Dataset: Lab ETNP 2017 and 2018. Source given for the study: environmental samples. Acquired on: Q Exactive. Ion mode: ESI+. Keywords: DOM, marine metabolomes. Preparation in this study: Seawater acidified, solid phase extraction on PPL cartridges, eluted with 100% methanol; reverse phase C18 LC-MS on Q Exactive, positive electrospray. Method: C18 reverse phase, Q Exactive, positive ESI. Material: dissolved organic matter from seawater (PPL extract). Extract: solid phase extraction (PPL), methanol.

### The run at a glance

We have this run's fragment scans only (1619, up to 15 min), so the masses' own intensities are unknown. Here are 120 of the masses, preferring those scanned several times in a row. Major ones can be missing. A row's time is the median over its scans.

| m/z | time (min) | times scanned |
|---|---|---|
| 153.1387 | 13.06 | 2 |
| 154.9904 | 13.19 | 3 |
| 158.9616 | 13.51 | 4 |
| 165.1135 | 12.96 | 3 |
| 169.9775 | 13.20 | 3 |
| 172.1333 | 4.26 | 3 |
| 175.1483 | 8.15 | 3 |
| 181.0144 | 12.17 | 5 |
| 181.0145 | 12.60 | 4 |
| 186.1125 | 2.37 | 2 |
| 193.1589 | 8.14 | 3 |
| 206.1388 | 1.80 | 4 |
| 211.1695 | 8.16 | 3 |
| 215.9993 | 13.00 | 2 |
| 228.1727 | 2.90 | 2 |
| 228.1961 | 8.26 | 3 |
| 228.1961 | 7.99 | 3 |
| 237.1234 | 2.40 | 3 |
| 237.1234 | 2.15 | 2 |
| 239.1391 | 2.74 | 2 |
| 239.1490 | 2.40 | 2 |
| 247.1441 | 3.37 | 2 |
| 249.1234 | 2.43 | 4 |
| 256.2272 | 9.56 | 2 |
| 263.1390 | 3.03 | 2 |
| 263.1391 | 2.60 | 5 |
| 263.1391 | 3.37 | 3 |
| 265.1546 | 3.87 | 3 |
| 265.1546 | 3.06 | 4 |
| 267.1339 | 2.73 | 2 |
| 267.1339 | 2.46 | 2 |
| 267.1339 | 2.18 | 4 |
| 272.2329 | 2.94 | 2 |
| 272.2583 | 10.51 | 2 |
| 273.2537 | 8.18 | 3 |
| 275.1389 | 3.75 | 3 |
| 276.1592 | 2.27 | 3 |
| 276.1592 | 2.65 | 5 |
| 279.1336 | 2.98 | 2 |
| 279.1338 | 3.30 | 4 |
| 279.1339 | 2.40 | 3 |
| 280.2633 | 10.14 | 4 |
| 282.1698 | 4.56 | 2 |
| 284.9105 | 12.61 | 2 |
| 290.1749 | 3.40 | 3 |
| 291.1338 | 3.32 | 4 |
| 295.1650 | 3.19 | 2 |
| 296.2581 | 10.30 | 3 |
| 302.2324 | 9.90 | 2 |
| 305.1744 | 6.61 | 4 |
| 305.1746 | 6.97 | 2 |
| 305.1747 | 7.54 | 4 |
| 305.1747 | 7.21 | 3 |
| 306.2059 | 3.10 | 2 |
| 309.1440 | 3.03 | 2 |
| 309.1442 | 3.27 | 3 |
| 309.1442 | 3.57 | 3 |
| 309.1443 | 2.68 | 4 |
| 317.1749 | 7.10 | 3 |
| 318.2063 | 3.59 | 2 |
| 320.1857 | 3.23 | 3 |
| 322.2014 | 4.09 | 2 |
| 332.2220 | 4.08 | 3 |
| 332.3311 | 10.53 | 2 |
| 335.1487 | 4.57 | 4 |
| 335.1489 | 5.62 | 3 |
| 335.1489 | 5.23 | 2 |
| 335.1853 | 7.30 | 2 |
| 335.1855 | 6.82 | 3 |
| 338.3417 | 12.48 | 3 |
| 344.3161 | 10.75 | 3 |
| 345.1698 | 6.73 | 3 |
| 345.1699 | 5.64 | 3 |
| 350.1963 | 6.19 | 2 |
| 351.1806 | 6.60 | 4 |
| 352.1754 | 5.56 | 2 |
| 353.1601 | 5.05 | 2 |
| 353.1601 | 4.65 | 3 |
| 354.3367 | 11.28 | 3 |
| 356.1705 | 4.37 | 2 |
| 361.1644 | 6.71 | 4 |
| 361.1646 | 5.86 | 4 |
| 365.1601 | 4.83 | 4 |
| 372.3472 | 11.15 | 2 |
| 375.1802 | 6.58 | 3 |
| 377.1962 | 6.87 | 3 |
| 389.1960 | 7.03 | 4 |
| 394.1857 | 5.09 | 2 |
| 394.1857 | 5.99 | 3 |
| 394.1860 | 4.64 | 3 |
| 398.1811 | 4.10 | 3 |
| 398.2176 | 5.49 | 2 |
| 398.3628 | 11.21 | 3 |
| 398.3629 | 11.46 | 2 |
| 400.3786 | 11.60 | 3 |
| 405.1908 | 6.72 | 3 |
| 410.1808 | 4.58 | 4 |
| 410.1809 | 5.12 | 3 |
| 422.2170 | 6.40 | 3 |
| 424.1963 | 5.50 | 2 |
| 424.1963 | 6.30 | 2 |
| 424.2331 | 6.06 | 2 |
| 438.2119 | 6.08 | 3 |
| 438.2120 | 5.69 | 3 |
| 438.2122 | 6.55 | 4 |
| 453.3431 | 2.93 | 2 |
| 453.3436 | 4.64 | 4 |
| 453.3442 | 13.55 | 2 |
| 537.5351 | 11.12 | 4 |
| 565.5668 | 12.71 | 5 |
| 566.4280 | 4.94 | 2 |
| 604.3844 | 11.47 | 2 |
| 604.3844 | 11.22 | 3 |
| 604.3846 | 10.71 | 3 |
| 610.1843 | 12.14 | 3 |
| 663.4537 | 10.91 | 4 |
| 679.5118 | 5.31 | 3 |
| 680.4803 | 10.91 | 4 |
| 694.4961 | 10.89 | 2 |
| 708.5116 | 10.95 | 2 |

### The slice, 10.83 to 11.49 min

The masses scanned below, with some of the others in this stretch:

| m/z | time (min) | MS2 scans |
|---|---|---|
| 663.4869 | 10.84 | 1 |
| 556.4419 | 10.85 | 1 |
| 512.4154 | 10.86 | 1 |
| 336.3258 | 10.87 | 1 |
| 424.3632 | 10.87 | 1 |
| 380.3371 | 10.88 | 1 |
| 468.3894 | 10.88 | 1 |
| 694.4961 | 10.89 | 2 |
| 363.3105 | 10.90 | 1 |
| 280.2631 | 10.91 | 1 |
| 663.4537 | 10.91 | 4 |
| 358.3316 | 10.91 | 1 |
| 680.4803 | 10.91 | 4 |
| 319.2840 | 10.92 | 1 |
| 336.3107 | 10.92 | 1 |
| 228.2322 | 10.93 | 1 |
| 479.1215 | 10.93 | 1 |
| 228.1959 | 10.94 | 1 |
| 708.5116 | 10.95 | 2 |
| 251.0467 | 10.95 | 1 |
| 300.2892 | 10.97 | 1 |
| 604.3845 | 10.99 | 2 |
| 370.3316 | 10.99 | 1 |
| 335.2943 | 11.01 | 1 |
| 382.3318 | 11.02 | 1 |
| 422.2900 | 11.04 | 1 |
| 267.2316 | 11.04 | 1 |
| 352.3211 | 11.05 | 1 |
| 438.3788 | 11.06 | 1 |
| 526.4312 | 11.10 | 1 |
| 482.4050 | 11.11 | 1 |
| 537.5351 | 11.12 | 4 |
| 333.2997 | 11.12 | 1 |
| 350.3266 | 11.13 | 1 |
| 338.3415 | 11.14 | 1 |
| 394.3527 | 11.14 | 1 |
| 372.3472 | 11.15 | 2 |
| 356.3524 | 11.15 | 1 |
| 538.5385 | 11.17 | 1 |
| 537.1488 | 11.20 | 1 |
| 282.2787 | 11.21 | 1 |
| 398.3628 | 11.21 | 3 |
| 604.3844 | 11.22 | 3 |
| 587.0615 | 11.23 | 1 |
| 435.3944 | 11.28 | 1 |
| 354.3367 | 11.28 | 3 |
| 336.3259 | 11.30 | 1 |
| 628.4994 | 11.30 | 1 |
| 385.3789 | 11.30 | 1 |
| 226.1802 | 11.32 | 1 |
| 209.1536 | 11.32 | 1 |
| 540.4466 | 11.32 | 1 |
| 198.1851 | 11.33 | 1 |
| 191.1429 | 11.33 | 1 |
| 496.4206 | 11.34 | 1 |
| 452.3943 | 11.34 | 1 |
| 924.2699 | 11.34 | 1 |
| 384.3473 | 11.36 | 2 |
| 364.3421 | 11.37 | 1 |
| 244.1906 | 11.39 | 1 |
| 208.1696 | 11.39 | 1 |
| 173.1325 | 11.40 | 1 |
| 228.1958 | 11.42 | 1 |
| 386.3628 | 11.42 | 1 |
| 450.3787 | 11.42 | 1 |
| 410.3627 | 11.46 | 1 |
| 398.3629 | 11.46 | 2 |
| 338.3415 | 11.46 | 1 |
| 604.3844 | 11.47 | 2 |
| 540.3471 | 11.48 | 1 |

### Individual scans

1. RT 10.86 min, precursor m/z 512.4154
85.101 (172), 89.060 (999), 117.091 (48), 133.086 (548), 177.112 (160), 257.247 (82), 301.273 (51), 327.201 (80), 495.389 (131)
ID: [M+NH4]+ of C26H54O8; probably Dodecylheptaglycol, CCCCCCCCCCCCOCCOCCOCCOCCOCCOCCOCCO or a near isomer. Confidence 0.70.
Annotated peaks:
  495.389 C26H55O8+ (NH3 lost)
  327.201 C14H31O8+ (C12H27N lost)
  257.247 C16H33O2+
  177.112 C8H17O4+
  133.086 C6H13O3+
  117.091 C6H13O2+
  89.060 C4H9O2+
  85.101 C6H13+

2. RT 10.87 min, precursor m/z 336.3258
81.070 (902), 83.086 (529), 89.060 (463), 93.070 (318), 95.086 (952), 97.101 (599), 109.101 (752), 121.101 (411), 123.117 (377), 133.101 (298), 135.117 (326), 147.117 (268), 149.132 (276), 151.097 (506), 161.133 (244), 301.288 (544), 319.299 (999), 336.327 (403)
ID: Likely formula C22H41NO ([M+H]+, ion C22H42NO+). Confidence 0.94.
Annotated peaks:
  336.327 C22H42NO+ (precursor)
  319.299 C22H39O+ (NH3 lost)
  301.288 C22H37+ (H2O + NH3 lost)
  161.133 C12H17+
  149.132 C11H17+ (C11H25NO lost)
  147.117 C11H15+
  135.117 C10H15+
  133.101 C10H13+
  123.117 C9H15+
  121.101 C9H13+
  109.101 C8H13+
  97.101 C7H13+
  95.086 C7H11+
  93.070 C7H9+
  83.086 C6H11+
  81.070 C6H9+

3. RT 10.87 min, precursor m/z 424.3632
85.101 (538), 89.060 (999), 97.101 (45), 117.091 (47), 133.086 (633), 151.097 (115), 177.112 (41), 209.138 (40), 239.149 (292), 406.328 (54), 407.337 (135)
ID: [M+NH4]+ of C22H46O6; probably Laureth-5, CCCCCCCCCCCCOCCOCCOCCOCCOCCO or a near isomer. Confidence 0.80.
Annotated peaks:
  407.337 C22H47O6+ (NH3 lost)
  239.149 C10H23O6+ (C12H27N lost)
  209.138 C9H21O5+
  151.097 C6H15O4+
  117.091 C6H13O2+
  97.101 C7H13+
  85.101 C6H13+

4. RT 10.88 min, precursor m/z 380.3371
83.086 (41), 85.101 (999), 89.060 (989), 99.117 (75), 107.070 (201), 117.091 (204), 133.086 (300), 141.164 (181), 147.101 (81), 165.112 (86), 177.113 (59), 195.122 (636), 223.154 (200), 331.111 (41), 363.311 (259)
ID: [M+NH4]+ of C20H42O5; probably 3,6,9,12-Tetraoxatetracosan-1-ol, CCCCCCCCCCCCOCCOCCOCCOCCO or a near isomer. Confidence 0.80. Class: Organooxygen compounds.
Annotated peaks:
  363.311 C20H43O5+ (NH3 lost)
  223.154 C10H23O5+ (C10H23N lost)
  195.122 C8H19O5+ (C12H27N lost)
  165.112 C7H17O4+
  147.101 C7H15O3+
  141.164 C10H21+
  117.091 C6H13O2+
  107.070 C4H11O3+
  99.117 C7H15+
  85.101 C6H13+
  83.086 C6H11+

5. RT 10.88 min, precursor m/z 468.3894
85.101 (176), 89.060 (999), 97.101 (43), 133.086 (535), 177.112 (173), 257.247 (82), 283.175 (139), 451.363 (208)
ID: Likely formula C24H50O7 ([M+NH4]+, ion C24H54NO7+). Confidence 0.82.
Annotated peaks:
  451.363 C24H51O7+ (NH3 lost)
  283.175 C12H27O7+ (C12H27N lost)
  257.247 C16H33O2+
  97.101 C7H13+
  85.101 C6H13+
Possible structures for C24H50O7 [M+NH4]+ (probability):
  Hexaethylene glycol monododecyl ether, CCCCCCCCCCCCOCCOCCOCCOCCOCCOCCO, p=0.38
  CCCCCCCCCCC(C)OCCOCCOCCOCCOCCOCCO (in silico), p=0.05
  something else, p=0.57

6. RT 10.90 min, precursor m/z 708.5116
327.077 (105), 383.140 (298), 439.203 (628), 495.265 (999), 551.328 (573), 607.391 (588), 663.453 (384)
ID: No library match. Formula candidates: C44H71NO4P+ 0.14. Precursor loses C2H7N to 663.453.

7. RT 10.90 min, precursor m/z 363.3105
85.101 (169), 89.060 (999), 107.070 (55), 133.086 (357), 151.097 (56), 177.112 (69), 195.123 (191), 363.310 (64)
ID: Comes out with scan 4, and the two masses fit one molecule, C20H42O5, as [M+NH4]+ there and [M+H]+ here. That would make the ion C20H43O5+.
Annotated peaks:
  363.310 C20H43O5+ (precursor)
  195.123 C8H19O5+ (C12H24 lost)
  151.097 C6H15O4+
  107.070 C4H11O3+
  85.101 C6H13+

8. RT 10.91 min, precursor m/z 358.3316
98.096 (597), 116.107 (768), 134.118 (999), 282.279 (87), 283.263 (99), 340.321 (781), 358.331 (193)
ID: [M+H]+ of C21H43NO3; probably N,N-bis(2-hydroxypropyl)pentadecanamide, CCCCCCCCCCCCCCC(=O)N(CC(C)O)CC(C)O or a near isomer. Confidence 0.82.
Annotated peaks:
  358.331 C21H44NO3+ (precursor)
  340.321 C21H42NO2+ (H2O lost)
  283.263 C18H35O2+ (C3H9NO lost)
  282.279 C18H36NO+ (C3H8O2 lost)
  134.118 C6H16NO2+
  116.107 C6H14NO+
  98.096 C6H12N+

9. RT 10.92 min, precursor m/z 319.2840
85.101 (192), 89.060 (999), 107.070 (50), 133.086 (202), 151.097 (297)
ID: Formula C18H38O4, ion [M+H]+. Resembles Triethylene Glycol Monododecyl Ether (CCCCCCCCCCCCOCCOCCOCCO) but not peak for peak; possibly an isomer. Branching and double-bond position are not determined by this spectrum.
Annotated peaks:
  151.097 C6H15O4+ (C12H24 lost)
  107.070 C4H11O3+
  85.101 C6H13+

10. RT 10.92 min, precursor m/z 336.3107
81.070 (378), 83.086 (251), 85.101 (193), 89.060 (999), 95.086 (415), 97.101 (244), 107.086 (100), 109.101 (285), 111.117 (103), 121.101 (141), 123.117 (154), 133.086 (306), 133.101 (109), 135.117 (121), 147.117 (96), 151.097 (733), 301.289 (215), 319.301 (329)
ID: Appears at about the same time as scan 9, and together they fit one molecule, C18H38O4, as [M+H]+ there and [M+NH4]+ here. [M+NH4]+ of C18H38O4; probably Triethylene Glycol Monododecyl Ether, CCCCCCCCCCCCOCCOCCOCCO or a near isomer. Confidence 0.78.
Annotated peaks:
  151.097 C6H15O4+ (C12H27N lost)
  147.117 C11H15+
  135.117 C10H15+
  133.101 C10H13+
  123.117 C9H15+
  121.101 C9H13+
  111.117 C8H15+
  109.101 C8H13+
  107.086 C8H11+
  97.101 C7H13+
  95.086 C7H11+
  85.101 C6H13+
  83.086 C6H11+
  81.070 C6H9+

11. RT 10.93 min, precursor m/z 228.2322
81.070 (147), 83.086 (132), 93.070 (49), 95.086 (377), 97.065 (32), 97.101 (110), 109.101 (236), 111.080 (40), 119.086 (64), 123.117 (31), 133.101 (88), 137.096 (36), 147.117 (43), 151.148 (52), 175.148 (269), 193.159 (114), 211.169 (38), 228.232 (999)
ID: The ion is C14H30NO+. Confidence 0.97.
Annotated peaks:
  228.232 C14H30NO+ (precursor)
  151.148 C11H19+
  123.117 C9H15+
  111.080 C7H11O+
  109.101 C8H13+
  97.101 C7H13+ (C7H17NO lost)
  97.065 C6H9O+
  95.086 C7H11+
  93.070 C7H9+
  83.086 C6H11+ (C8H19NO lost)
  81.070 C6H9+

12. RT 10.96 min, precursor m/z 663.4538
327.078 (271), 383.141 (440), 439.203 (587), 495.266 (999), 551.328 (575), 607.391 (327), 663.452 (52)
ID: Level 2: Tris(2,4-di-tert-butylphenyl)phosphate | C42H63O4P | [M+H]+ | C(C)(C)(C)c1cc(C(C)(C)C)ccc1OP(=O)(Oc1ccc(C(C)(C)C)cc1C(C)(C)C)Oc1ccc(C(C)(C)C)cc1C(C)(C)C No standard was run, so an isomer is possible.
Annotated peaks:
  663.452 C42H64O4P+ (precursor)
  607.391 C38H56O4P+ (C4H8 lost)
  551.328 C34H48O4P+ (C8H16 lost)
  495.266 C30H40O4P+ (C12H24 lost)
  439.203 C26H32O4P+
  383.141 C22H24O4P+

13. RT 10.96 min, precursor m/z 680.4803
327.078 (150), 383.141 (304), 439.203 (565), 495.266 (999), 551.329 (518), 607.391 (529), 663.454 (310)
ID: Comes out with scan 12, and the two masses fit one molecule, C42H63O4P, as [M+H]+ there and [M+NH4]+ here. Likely Tris(2,4-di-tert-butylphenyl)phosphate, CC(C)(C)c1ccc(OP(=O)(Oc2ccc(C(C)(C)C)cc2C(C)(C)C)Oc2ccc(C(C)(C)C)cc2C(C)(C)C)c(C(C)(C)C)c1 (C42H63O4P, [M+NH4]+). Confidence 0.84.
Annotated peaks:
  663.454 C42H64O4P+ (NH3 lost)
  607.391 C38H56O4P+ (C4H11N lost)
  551.329 C34H48O4P+ (C8H19N lost)
  495.266 C30H40O4P+ (C12H27N lost)
  439.203 C26H32O4P+
  383.141 C22H24O4P+
  327.078 C18H16O4P+
Possible structures for C42H63O4P [M+NH4]+ (probability):
  Tris(2,4-di-tert-butylphenyl)phosphate, CC(C)(C)c1ccc(OP(=O)(Oc2ccc(C(C)(C)C)cc2C(C)(C)C)Oc2ccc(C(C)(C)C)cc2C(C)(C)C)c(C(C)(C)C)c1, p=0.84
  something else, p=0.16

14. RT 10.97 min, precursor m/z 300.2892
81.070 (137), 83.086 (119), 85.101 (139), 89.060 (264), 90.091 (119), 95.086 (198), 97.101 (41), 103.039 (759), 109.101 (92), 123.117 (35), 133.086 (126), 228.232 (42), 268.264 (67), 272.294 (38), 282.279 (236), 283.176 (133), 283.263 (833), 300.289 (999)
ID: The ion is C18H38NO2+. May be an in-source fragment. Confidence 1.00.
Annotated peaks:
  300.289 C18H38NO2+ (precursor)
  283.263 C18H35O2+ (NH3 lost)
  282.279 C18H36NO+ (H2O lost)
  272.294 C17H38NO+ (CO lost)
  268.264 C17H34NO+ (CH4O lost)
  228.232 C14H30NO+ (C4H8O lost)
  123.117 C9H15+
  109.101 C8H13+
  97.101 C7H13+
  95.086 C7H11+
  90.091 C4H12NO+
  85.101 C6H13+
  83.086 C6H11+
  81.070 C6H9+

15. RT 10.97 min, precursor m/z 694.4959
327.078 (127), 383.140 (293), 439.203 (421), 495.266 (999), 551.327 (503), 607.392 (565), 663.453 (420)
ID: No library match. Formula candidates: C43H69NO4P+ 0.23. Precursor loses CH5N to 663.453.

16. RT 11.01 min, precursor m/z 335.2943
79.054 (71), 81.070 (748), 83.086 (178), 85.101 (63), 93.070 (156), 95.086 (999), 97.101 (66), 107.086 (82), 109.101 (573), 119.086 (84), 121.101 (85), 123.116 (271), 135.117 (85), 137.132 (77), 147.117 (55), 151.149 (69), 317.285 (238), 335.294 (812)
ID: The ion is C22H39O2+. Confidence 1.00.
Annotated peaks:
  335.294 C22H39O2+ (precursor)
  317.285 C22H37O+ (H2O lost)
  151.149 C11H19+ (C11H20O2 lost)
  147.117 C11H15+ (C11H24O2 lost)
  137.132 C10H17+ (C12H22O2 lost)
  135.117 C10H15+
  123.116 C9H15+
  121.101 C9H13+
  119.086 C9H11+
  109.101 C8H13+
  107.086 C8H11+
  97.101 C7H13+
  95.086 C7H11+
  93.070 C7H9+
  85.101 C6H13+
  83.086 C6H11+
  81.070 C6H9+
  79.054 C6H7+

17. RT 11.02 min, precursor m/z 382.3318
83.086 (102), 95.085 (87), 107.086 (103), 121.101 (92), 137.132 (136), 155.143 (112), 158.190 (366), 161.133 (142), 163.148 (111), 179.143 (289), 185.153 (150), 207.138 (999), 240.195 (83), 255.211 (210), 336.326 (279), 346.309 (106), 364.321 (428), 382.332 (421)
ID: Likely formula C23H43NO3 ([M+H]+, ion C23H44NO3+). Confidence 0.92.
Annotated peaks:
  382.332 C23H44NO3+ (precursor)
  364.321 C23H42NO2+ (H2O lost)
  336.326 C22H42NO+ (CH2O2 lost)
  207.138 C13H19O2+
  185.153 C11H21O2+ (C12H23NO lost)
  179.143 C12H19O+
  163.148 C12H19+
  161.133 C12H17+
  158.190 C10H24N+
  155.143 C10H19O+
  137.132 C10H17+
  121.101 C9H13+
  107.086 C8H11+
  95.085 C7H11+
  83.086 C6H11+

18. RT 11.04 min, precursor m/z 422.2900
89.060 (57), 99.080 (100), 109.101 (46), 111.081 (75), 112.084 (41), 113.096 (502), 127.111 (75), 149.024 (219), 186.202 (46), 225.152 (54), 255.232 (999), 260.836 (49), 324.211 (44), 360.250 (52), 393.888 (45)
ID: The ion is C24H40NO5+. Confidence 0.95.
Annotated peaks:
  255.232 C16H31O2+ (C8H9NO3 lost)
  149.024 C8H5O3+
  127.111 C8H15O+
  113.096 C7H13O+
  111.081 C7H11O+
  109.101 C8H13+
  99.080 C6H11O+

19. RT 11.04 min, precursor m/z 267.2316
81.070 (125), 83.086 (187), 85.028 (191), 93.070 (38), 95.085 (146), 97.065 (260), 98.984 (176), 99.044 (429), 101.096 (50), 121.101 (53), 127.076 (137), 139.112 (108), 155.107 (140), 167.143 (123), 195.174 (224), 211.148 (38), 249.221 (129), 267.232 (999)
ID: The ion is C17H31O2+. Confidence 1.00.
Annotated peaks:
  267.232 C17H31O2+ (precursor)
  249.221 C17H29O+ (H2O lost)
  195.174 C13H23O+ (C4H8O lost)
  167.143 C11H19O+ (C6H12O lost)
  155.107 C9H15O2+ (C8H16 lost)
  139.112 C9H15O+ (C8H16O lost)
  127.076 C7H11O2+ (C10H20 lost)
  121.101 C9H13+ (C8H18O2 lost)
  101.096 C6H13O+ (C11H18O lost)
  99.044 C5H7O2+ (C12H24 lost)
  97.065 C6H9O+ (C11H22O lost)
  95.085 C7H11+ (C10H20O2 lost)
  93.070 C7H9+ (C10H22O2 lost)
  85.028 C4H5O2+ (C13H26 lost)
  83.086 C6H11+ (C11H20O2 lost)
  81.070 C6H9+ (C11H22O2 lost)

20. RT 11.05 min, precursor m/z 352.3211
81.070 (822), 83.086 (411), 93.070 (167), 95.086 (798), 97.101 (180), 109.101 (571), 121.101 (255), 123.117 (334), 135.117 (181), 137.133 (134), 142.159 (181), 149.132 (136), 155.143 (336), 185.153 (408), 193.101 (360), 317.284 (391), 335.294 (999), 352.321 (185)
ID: The ion is C22H42NO2+. Confidence 1.00.
Annotated peaks:
  352.321 C22H42NO2+ (precursor)
  335.294 C22H39O2+ (NH3 lost)
  317.284 C22H37O+ (H2O + NH3 lost)
  185.153 C11H21O2+ (C11H21N lost)
  155.143 C10H19O+ (C12H23NO lost)
  149.132 C11H17+
  137.133 C10H17+
  135.117 C10H15+
  123.117 C9H15+
  121.101 C9H13+
  109.101 C8H13+
  97.101 C7H13+
  95.086 C7H11+
  93.070 C7H9+
  83.086 C6H11+
  81.070 C6H9+

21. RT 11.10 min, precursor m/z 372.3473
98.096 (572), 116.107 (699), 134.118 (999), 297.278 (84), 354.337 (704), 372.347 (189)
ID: Likely formula C22H45NO3 ([M+H]+, ion C22H46NO3+). Confidence 0.99.
Annotated peaks:
  372.347 C22H46NO3+ (precursor)
  354.337 C22H44NO2+ (H2O lost)
  297.278 C19H37O2+ (C3H9NO lost)
  134.118 C6H16NO2+
  116.107 C6H14NO+
  98.096 C6H12N+
Possible structures for C22H45NO3 [M+H]+ (probability):
  N,N-bis(2-hydroxypropyl)hexadecanamide, CCCCCCCCCCCCCCCC(=O)N(CC(C)O)CC(C)O, p=0.47
  something else, p=0.53

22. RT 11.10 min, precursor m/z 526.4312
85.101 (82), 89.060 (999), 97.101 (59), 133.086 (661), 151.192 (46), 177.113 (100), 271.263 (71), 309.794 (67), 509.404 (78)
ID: Likely formula C27H56O8 ([M+NH4]+, ion C27H60NO8+). Confidence 0.94.
Annotated peaks:
  509.404 C27H57O8+ (NH3 lost)
  271.263 C17H35O2+
  97.101 C7H13+
  85.101 C6H13+
Possible structures for C27H56O8 [M+NH4]+ (probability):
  CCCCCCCCCCCCCOCCOCCOCCOCCOCCOCCOCCO, p=0.19
  CCCCCCCCCCCC(C)OCCOCCOCCOCCOCCOCCOCCO (in silico), p=0.10
  something else, p=0.71

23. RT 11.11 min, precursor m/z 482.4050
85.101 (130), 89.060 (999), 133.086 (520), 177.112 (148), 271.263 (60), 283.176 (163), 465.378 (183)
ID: Likely formula C25H52O7 ([M+NH4]+, ion C25H56NO7+). Confidence 0.98. Class: Organooxygen compounds.
Annotated peaks:
  465.378 C25H53O7+ (NH3 lost)
  283.176 C12H27O7+ (C13H29N lost)
  85.101 C6H13+

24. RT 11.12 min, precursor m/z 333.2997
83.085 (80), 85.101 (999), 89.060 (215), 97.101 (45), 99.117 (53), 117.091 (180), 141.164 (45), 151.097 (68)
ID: The ion is C19H41O4+. Confidence 0.99. Class: Organooxygen compounds.
Annotated peaks:
  151.097 C6H15O4+ (C13H26 lost)
  141.164 C10H21+ (C9H20O4 lost)
  117.091 C6H13O2+
  99.117 C7H15+
  97.101 C7H13+
  85.101 C6H13+
  83.085 C6H11+

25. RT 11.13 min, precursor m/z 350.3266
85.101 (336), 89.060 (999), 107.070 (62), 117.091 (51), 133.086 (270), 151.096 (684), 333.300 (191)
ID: [M+NH4]+ of C19H40O4; a weak lead is 2-[2-(2-tridecoxyethoxy)ethoxy]ethanol, CCCCCCCCCCCCCOCCOCCOCCO or something close to it. Confidence 0.55.
Annotated peaks:
  333.300 C19H41O4+ (NH3 lost)
  151.096 C6H15O4+ (C13H29N lost)
  117.091 C6H13O2+
  107.070 C4H11O3+
  85.101 C6H13+

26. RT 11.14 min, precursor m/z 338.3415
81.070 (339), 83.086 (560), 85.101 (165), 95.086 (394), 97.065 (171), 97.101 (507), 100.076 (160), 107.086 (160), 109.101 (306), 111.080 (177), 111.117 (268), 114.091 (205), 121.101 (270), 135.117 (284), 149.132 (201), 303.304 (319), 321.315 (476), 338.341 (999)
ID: The ion is C22H44NO+. Confidence 1.00.
Annotated peaks:
  338.341 C22H44NO+ (precursor)
  321.315 C22H41O+ (NH3 lost)
  303.304 C22H39+ (H2O + NH3 lost)
  149.132 C11H17+
  135.117 C10H15+
  121.101 C9H13+
  114.091 C6H12NO+
  111.117 C8H15+
  111.080 C7H11O+
  109.101 C8H13+
  107.086 C8H11+
  100.076 C5H10NO+
  97.101 C7H13+
  97.065 C6H9O+
  95.086 C7H11+
  85.101 C6H13+
  83.086 C6H11+
  81.070 C6H9+

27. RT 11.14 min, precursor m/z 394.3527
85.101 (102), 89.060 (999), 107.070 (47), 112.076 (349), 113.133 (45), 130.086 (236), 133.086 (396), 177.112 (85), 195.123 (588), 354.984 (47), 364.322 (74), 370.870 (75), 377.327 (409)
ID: The ion is C21H48NO5+. Confidence 1.00.
Annotated peaks:
  377.327 C21H45O5+ (NH3 lost)
  195.123 C8H19O5+ (C13H29N lost)
  113.133 C8H17+
  107.070 C4H11O3+
  85.101 C6H13+

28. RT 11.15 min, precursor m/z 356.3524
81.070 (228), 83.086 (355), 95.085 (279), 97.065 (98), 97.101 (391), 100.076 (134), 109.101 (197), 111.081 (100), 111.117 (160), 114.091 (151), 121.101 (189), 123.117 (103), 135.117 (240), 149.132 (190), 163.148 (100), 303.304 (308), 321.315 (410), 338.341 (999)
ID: The ion is C22H46NO2+. Confidence 1.00.
Annotated peaks:
  338.341 C22H44NO+ (H2O lost)
  321.315 C22H41O+ (H2O + NH3 lost)
  303.304 C22H39+ (2 H2O + NH3 lost)
  163.148 C12H19+
  149.132 C11H17+
  135.117 C10H15+
  123.117 C9H15+
  121.101 C9H13+
  114.091 C6H12NO+
  111.117 C8H15+
  111.081 C7H11O+
  109.101 C8H13+
  100.076 C5H10NO+
  97.101 C7H13+
  97.065 C6H9O+
  95.085 C7H11+
  83.086 C6H11+
  81.070 C6H9+

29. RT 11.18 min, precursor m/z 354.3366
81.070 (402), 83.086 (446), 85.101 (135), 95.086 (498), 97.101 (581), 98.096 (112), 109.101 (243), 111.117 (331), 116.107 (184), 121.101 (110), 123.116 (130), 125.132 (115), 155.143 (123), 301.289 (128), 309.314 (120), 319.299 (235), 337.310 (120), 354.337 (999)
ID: The ion is C22H44NO2+. Confidence 0.96.
Annotated peaks:
  354.337 C22H44NO2+ (precursor)
  337.310 C22H41O2+ (NH3 lost)
  319.299 C22H39O+ (H2O + NH3 lost)
  309.314 C21H41O+ (CH3NO lost)
  301.289 C22H37+ (2 H2O + NH3 lost)
  155.143 C10H19O+ (C12H25NO lost)
  125.132 C9H17+
  123.116 C9H15+
  121.101 C9H13+
  116.107 C6H14NO+
  111.117 C8H15+
  109.101 C8H13+
  98.096 C6H12N+
  97.101 C7H13+
  95.086 C7H11+
  85.101 C6H13+
  83.086 C6H11+
  81.070 C6H9+

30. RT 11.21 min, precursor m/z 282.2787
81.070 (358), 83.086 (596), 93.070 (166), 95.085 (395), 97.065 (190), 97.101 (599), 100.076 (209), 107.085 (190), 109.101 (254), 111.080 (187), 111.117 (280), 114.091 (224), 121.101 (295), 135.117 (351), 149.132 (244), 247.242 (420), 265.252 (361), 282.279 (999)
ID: The ion is C18H36NO+. Confidence 1.00. Class: Fatty Acyls.
Annotated peaks:
  282.279 C18H36NO+ (precursor)
  265.252 C18H33O+ (NH3 lost)
  247.242 C18H31+ (H2O + NH3 lost)
  149.132 C11H17+
  135.117 C10H15+
  121.101 C9H13+
  114.091 C6H12NO+ (C12H24 lost)
  111.117 C8H15+ (C10H21NO lost)
  111.080 C7H11O+ (C11H25N lost)
  109.101 C8H13+ (C10H23NO lost)
  107.085 C8H11+
  100.076 C5H10NO+ (C13H26 lost)
  97.101 C7H13+ (C11H23NO lost)
  97.065 C6H9O+ (C12H27N lost)
  95.085 C7H11+ (C11H25NO lost)
  93.070 C7H9+
  83.086 C6H11+ (C12H25NO lost)
  81.070 C6H9+

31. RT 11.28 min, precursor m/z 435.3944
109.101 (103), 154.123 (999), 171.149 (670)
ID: The ion is C27H51N2O2+. Confidence 1.00.
Annotated peaks:
  171.149 C9H19N2O+
  154.123 C9H16NO+
  109.101 C8H13+

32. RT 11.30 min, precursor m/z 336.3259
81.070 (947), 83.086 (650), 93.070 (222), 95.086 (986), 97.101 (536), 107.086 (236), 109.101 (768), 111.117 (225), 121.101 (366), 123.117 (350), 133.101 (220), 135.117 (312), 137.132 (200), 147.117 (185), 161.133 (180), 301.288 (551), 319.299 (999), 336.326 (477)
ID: The ion is C22H42NO+. Confidence 0.99.
Annotated peaks:
  336.326 C22H42NO+ (precursor)
  319.299 C22H39O+ (NH3 lost)
  301.288 C22H37+ (H2O + NH3 lost)
  161.133 C12H17+
  147.117 C11H15+
  137.132 C10H17+ (C12H25NO lost)
  135.117 C10H15+
  133.101 C10H13+
  123.117 C9H15+
  121.101 C9H13+
  111.117 C8H15+
  109.101 C8H13+
  107.086 C8H11+
  97.101 C7H13+
  95.086 C7H11+
  93.070 C7H9+
  83.086 C6H11+
  81.070 C6H9+

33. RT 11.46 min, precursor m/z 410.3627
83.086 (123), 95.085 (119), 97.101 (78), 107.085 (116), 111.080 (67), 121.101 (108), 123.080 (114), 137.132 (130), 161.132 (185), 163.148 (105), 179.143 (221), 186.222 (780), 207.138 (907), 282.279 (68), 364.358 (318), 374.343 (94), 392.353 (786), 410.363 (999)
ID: Likely formula C25H47NO3 ([M+H]+, ion C25H48NO3+). Confidence 0.96.
Annotated peaks:
  410.363 C25H48NO3+ (precursor)
  392.353 C25H46NO2+ (H2O lost)
  374.343 C25H44NO+ (2 H2O lost)
  364.358 C24H46NO+ (CH2O2 lost)
  282.279 C18H36NO+ (C7H12O2 lost)
  207.138 C13H19O2+
  186.222 C12H28N+
  179.143 C12H19O+
  163.148 C12H19+
  161.132 C12H17+
  137.132 C10H17+
  123.080 C8H11O+
  121.101 C9H13+
  111.080 C7H11O+
  107.085 C8H11+
  97.101 C7H13+
  95.085 C7H11+
  83.086 C6H11+

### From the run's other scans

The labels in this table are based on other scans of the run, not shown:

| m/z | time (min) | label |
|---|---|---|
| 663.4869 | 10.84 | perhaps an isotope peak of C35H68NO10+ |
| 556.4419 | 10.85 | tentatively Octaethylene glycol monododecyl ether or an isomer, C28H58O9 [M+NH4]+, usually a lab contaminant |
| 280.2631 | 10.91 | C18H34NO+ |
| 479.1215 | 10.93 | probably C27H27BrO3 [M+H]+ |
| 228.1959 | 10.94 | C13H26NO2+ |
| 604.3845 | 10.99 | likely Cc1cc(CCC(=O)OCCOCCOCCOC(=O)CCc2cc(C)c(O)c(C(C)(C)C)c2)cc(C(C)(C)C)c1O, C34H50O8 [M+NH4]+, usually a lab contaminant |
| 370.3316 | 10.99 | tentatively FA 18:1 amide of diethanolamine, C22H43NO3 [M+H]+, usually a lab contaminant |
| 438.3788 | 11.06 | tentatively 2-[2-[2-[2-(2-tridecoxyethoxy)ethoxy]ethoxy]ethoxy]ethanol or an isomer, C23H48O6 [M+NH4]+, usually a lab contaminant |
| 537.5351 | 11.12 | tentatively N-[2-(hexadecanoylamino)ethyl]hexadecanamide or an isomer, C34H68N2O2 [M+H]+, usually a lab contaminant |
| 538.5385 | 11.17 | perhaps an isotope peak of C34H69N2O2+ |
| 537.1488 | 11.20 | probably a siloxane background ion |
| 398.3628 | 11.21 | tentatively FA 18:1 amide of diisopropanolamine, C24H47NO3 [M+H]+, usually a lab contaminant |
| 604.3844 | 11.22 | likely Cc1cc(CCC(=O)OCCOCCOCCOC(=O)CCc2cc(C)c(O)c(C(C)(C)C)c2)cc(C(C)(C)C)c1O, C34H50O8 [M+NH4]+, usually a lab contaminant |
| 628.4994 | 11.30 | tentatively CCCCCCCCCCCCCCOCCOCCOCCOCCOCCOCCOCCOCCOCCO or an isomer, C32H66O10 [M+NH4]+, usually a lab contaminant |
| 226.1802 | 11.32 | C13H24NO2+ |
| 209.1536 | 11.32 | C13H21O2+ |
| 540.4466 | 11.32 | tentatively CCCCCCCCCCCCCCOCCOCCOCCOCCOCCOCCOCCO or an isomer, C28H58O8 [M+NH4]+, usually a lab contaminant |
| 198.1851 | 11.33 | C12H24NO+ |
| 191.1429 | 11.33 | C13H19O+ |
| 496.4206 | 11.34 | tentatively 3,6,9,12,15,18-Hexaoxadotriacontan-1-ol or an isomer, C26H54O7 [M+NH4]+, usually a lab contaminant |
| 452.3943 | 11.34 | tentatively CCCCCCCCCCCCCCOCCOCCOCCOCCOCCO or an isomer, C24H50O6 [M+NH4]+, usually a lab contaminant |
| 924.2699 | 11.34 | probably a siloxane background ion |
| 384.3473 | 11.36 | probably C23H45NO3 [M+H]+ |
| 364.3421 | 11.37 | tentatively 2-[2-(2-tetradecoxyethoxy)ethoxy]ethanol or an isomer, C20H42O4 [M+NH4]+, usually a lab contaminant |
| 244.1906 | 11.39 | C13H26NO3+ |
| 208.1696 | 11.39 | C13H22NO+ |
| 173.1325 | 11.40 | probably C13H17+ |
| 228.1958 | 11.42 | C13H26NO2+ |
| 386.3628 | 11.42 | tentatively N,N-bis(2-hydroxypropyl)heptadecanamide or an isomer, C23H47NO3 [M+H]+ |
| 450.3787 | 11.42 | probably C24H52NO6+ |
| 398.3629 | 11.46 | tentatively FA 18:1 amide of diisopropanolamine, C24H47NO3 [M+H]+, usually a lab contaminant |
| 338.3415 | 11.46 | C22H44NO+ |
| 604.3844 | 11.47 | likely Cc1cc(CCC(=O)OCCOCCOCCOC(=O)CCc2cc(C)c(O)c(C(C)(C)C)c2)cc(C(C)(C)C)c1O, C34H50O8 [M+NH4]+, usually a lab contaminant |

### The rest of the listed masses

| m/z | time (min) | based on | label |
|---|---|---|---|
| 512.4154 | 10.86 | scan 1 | likely Dodecylheptaglycol or an isomer, C26H54O8 [M+NH4]+, usually a lab contaminant |
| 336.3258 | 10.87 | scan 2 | probably C22H41NO [M+H]+ |
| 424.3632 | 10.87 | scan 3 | likely Laureth-5 or an isomer, C22H46O6 [M+NH4]+, usually a lab contaminant |
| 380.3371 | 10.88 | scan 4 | likely 3,6,9,12-Tetraoxatetracosan-1-ol or an isomer, C20H42O5 [M+NH4]+, usually a lab contaminant |
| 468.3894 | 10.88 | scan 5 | probably C24H50O7 [M+NH4]+, in a PEG-type series, so probably a contaminant |
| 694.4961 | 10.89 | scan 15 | unassigned |
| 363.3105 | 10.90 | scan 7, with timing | probably [M+H]+ of the molecule that gives 380.3371 (likely 3,6,9,12-Tetraoxatetracosan-1-ol or an isomer), usually a lab contaminant |
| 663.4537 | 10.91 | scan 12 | putatively Tris(2,4-di-tert-butylphenyl)phosphate, C42H63O4P [M+H]+, usually a lab contaminant |
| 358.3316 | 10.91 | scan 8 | likely N,N-bis(2-hydroxypropyl)pentadecanamide or an isomer, C21H43NO3 [M+H]+ |
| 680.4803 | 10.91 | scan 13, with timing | probably [M+NH4]+ of the molecule that gives 663.4537 (putatively Tris(2,4-di-tert-butylphenyl)phosphate), usually a lab contaminant |
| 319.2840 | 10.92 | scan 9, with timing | probably [M+H]+ of the molecule that gives 336.3107 (likely Triethylene Glycol Monododecyl Ether or an isomer), usually a lab contaminant |
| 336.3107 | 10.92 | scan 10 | likely Triethylene Glycol Monododecyl Ether or an isomer, C18H38O4 [M+NH4]+, usually a lab contaminant |
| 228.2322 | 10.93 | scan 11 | C14H30NO+ |
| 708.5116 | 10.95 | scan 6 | unassigned |
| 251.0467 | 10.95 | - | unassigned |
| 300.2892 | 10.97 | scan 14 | C18H38NO2+ |
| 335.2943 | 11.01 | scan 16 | C22H39O2+ |
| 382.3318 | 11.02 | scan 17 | probably C23H43NO3 [M+H]+ |
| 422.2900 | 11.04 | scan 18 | C24H40NO5+ |
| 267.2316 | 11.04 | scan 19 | C17H31O2+ |
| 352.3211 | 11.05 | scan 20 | C22H42NO2+ |
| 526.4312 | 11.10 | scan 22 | probably C27H56O8 [M+NH4]+, in a PEG-type series, so probably a contaminant |
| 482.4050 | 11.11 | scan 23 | probably C25H52O7 [M+NH4]+, in a PEG-type series, so probably a contaminant |
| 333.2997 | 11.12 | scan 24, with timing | probably [M+H]+ of the molecule that gives 350.3266 (tentatively 2-[2-(2-tridecoxyethoxy)ethoxy]ethanol or an isomer), usually a lab contaminant |
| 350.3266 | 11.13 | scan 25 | tentatively 2-[2-(2-tridecoxyethoxy)ethoxy]ethanol or an isomer, C19H40O4 [M+NH4]+, usually a lab contaminant |
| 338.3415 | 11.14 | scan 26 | C22H44NO+ |
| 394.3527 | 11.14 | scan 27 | C21H48NO5+, in a PEG-type series, so probably a contaminant |
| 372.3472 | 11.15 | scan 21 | probably C22H45NO3 [M+H]+ |
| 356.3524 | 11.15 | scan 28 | C22H46NO2+ |
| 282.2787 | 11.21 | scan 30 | C18H36NO+ |
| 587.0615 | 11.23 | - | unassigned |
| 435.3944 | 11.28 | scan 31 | C27H51N2O2+ |
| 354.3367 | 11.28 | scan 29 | C22H44NO2+ |
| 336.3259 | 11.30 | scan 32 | C22H42NO+ |
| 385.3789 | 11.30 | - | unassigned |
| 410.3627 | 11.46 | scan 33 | probably C25H47NO3 [M+H]+ |
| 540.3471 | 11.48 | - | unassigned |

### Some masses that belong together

- At 10.88 min, 2 masses probably come from one molecule, likely 3,6,9,12-Tetraoxatetracosan-1-ol or an isomer (C20H42O5), usually a lab contaminant: 380.3371 [M+NH4]+ and 363.3105 [M+H]+.
- At 10.91 min, 2 masses probably come from one molecule, putatively Tris(2,4-di-tert-butylphenyl)phosphate (C42H63O4P), usually a lab contaminant: 663.4537 [M+H]+ and 680.4803 [M+NH4]+.
- At 10.92 min, 2 masses probably come from one molecule, likely Triethylene Glycol Monododecyl Ether or an isomer (C18H38O4), usually a lab contaminant: 336.3107 [M+NH4]+ and 319.2840 [M+H]+.
- At 11.13 min, 2 masses probably come from one molecule, tentatively 2-[2-(2-tridecoxyethoxy)ethoxy]ethanol or an isomer (C19H40O4), usually a lab contaminant: 350.3266 [M+NH4]+ and 333.2997 [M+H]+.